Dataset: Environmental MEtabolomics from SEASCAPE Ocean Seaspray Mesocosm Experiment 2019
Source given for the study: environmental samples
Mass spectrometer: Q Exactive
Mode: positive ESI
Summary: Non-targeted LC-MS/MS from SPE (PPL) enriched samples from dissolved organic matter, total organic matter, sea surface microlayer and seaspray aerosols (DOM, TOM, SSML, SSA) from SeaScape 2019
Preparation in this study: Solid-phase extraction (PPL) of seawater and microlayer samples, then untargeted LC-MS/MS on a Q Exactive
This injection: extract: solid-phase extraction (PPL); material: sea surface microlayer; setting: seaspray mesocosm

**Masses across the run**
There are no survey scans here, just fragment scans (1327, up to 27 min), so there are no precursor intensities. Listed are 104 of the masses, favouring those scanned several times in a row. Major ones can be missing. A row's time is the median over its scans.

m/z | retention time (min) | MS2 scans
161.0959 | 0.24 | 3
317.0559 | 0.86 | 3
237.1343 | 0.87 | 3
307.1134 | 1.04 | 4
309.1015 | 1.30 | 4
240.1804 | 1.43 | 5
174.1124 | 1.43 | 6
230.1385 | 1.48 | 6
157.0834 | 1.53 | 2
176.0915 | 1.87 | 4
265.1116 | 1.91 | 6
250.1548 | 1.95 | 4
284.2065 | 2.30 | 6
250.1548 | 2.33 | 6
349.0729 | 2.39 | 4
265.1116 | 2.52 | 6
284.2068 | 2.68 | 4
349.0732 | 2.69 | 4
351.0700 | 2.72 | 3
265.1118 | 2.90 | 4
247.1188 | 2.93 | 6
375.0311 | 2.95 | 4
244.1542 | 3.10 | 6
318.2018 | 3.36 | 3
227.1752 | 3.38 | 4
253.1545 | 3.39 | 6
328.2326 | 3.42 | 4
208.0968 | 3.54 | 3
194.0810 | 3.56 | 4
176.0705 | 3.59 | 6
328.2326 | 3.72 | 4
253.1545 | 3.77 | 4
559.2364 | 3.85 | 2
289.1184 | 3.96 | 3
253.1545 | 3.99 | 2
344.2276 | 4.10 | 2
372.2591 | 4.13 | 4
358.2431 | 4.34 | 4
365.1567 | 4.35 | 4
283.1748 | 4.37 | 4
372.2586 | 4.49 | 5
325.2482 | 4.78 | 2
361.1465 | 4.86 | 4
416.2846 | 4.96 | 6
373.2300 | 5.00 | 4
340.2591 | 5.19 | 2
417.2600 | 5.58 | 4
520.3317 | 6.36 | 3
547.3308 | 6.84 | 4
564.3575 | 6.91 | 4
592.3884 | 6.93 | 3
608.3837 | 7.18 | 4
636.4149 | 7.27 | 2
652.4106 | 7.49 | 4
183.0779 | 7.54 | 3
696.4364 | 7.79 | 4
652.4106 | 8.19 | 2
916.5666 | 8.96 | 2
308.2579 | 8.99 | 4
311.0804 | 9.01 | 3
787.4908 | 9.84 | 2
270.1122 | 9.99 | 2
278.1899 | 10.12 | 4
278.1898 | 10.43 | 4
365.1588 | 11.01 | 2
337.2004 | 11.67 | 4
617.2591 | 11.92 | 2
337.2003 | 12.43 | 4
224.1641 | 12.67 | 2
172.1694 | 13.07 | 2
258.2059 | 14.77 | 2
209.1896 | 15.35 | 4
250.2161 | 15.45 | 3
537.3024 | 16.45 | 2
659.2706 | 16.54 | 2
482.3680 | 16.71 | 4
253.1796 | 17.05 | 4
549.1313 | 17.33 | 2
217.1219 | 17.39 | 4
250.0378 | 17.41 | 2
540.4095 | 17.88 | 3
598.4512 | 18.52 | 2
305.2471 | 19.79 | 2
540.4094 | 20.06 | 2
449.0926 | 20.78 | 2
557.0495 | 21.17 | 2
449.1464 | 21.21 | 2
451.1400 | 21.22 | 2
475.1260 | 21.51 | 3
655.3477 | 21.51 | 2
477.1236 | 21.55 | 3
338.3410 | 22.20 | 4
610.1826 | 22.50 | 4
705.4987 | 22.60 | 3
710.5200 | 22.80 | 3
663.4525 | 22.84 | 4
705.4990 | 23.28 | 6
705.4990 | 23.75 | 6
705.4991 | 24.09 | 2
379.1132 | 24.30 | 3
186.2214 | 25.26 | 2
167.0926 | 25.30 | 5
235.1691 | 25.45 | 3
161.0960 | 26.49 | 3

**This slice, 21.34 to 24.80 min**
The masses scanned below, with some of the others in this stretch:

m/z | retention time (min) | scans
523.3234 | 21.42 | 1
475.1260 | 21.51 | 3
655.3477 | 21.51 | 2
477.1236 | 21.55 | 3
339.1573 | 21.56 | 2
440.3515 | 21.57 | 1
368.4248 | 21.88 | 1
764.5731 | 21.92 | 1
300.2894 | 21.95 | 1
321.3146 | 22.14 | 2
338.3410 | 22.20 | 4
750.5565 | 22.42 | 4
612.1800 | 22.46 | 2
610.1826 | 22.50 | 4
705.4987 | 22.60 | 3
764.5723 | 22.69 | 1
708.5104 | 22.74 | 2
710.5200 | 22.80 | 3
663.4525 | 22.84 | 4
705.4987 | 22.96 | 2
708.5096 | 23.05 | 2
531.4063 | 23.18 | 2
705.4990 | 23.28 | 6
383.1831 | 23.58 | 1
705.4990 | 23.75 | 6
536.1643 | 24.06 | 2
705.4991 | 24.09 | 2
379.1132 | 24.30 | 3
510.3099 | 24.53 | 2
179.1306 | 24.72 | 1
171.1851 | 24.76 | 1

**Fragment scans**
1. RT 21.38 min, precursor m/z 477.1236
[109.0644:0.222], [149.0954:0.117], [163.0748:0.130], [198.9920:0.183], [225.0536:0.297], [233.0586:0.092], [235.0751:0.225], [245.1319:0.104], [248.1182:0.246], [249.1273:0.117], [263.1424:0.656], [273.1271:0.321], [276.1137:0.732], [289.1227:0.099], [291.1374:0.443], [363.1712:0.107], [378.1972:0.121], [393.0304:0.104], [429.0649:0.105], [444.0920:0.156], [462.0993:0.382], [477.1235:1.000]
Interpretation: By mass alone: 149.0954 C10H13O+, 109.0644 C7H9O+. Formula candidates: C26H23Cl2N4O+, score 0.11. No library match.

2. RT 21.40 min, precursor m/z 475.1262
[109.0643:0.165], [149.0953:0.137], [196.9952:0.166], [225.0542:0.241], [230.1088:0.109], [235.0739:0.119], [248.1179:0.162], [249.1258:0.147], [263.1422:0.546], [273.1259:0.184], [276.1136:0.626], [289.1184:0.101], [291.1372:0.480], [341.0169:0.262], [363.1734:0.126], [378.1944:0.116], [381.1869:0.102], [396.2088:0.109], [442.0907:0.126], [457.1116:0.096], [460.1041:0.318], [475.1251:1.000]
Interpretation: Likely metal adduct ion. Confidence 0.60.

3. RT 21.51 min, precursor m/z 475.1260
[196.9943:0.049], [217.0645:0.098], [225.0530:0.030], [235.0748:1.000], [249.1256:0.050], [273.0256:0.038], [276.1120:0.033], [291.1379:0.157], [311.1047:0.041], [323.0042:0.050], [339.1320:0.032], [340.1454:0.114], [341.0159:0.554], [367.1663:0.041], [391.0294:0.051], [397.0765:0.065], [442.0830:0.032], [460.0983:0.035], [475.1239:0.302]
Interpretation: Ion formula probably C28H28BrO2+. Confidence 0.53.

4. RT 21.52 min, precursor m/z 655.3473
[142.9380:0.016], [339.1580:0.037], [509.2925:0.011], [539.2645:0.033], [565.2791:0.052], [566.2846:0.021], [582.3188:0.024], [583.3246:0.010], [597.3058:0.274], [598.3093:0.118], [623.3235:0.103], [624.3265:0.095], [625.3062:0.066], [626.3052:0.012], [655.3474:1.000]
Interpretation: Likely formula C38H46N4O6 ([M+H]+, ion C38H47N4O6+). Confidence 0.91.

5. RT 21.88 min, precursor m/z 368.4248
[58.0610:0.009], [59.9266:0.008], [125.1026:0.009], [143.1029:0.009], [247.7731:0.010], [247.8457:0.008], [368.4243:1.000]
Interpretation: Ion formula probably C25H54N+.

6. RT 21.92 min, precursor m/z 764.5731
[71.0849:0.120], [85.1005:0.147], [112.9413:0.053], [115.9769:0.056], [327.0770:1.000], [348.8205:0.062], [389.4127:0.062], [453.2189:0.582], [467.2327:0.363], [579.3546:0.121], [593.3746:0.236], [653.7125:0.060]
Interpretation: By mass alone: 85.1005 C6H13+, 71.0849 C5H11+. Formula: undetermined. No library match.

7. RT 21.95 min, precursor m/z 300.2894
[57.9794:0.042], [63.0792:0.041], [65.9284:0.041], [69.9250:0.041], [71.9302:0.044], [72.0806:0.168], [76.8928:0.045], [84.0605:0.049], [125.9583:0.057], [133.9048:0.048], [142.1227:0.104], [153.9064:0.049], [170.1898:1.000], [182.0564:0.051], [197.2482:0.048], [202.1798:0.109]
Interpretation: Likely formula C18H37NO2 ([M+H]+, ion C18H38NO2+). Confidence 0.86.

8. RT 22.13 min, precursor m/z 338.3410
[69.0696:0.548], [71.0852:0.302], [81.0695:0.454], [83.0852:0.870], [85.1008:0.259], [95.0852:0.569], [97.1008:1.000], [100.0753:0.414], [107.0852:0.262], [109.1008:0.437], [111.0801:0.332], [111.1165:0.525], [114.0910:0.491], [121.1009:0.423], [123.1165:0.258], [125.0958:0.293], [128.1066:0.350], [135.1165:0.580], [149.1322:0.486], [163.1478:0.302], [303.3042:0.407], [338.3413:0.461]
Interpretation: Mass differences fit H2O + NH3 to 303.3042. Likely formula C22H43NO ([M+H]+, ion C22H44NO+). Confidence 0.97. Likely class: Fatty Acyls.

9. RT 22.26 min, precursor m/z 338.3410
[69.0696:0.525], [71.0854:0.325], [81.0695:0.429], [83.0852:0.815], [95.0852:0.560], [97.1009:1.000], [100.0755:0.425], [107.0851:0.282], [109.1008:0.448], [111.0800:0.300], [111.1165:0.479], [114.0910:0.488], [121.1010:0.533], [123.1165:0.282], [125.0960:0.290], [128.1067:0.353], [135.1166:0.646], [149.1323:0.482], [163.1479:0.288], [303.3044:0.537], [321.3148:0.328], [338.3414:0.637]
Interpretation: Mass differences fit NH3 to 321.3148, H2O + NH3 to 303.3044. Likely formula C22H43NO ([M+H]+, ion C22H44NO+). Confidence 0.96.

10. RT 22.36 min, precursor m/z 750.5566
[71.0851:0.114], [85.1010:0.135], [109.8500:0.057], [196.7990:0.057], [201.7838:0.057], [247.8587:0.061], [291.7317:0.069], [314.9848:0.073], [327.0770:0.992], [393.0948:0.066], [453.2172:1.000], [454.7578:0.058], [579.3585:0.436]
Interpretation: By mass alone: 85.1010 C6H13+, 71.0851 C5H11+. Formula: undetermined. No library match.

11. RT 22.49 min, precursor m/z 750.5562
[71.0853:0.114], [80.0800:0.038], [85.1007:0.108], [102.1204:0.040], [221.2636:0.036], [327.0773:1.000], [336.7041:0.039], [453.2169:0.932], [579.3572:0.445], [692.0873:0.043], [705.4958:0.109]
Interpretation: Mass differences fit C2H7N to 705.4958. By mass alone: 85.1007 C6H13+, 71.0853 C5H11+. Formula candidates: C49H72N3O3+, score 0.28. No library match.

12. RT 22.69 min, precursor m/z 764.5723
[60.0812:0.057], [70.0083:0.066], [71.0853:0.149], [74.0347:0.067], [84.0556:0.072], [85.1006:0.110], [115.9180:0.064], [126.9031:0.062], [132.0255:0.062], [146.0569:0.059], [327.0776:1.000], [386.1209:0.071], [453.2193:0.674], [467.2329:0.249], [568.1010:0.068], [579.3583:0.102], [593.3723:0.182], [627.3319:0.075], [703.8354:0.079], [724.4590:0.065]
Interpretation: By mass alone: 85.1006 C6H13+, 84.0556 C3H6N3+, 71.0853 C5H11+, 60.0812 C3H10N+. Formula: undetermined. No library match.

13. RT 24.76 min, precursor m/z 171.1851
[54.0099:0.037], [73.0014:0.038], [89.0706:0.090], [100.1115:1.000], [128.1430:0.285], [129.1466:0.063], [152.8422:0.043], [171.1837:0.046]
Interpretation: Likely formula C10H22N2 ([M+H]+, ion C10H23N2+). Confidence 0.86.

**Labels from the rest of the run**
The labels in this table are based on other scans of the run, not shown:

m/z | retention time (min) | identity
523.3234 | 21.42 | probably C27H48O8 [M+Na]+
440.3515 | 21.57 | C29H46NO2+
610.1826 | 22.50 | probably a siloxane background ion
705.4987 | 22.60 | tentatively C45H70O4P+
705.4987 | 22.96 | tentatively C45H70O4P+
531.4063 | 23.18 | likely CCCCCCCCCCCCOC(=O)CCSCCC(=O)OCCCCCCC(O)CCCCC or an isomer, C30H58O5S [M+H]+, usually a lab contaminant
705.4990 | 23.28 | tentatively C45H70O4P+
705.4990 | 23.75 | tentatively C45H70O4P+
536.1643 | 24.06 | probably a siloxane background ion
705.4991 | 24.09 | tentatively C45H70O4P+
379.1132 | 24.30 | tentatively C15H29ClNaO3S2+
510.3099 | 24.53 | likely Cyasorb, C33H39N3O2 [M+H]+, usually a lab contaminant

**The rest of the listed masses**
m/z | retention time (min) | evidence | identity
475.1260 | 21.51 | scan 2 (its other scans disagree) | probably a metal adduct ion
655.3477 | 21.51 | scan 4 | probably C38H46N4O6 [M+H]+
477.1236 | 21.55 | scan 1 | not assigned
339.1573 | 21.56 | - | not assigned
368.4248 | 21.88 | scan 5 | tentatively C25H54N+
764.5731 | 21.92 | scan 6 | not assigned
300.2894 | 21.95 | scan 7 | probably C18H37NO2 [M+H]+
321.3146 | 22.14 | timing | probably [M+H-NH3]+ of the molecule that gives 338.3410 (C22H43NO)
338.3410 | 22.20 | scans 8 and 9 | probably C22H43NO [M+H]+
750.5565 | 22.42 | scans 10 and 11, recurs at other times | not assigned (perhaps background, or a peak's tail)
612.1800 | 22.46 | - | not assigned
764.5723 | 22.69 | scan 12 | not assigned
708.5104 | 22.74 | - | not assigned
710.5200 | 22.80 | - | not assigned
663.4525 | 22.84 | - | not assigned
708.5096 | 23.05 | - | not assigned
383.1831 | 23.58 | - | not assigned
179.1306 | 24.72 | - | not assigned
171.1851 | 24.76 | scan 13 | probably C10H22N2 [M+H]+

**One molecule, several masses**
- At 22.20 min, 2 masses probably come from one molecule, C22H43NO: 338.3410 [M+H]+ and 321.3146 [M+H-NH3]+.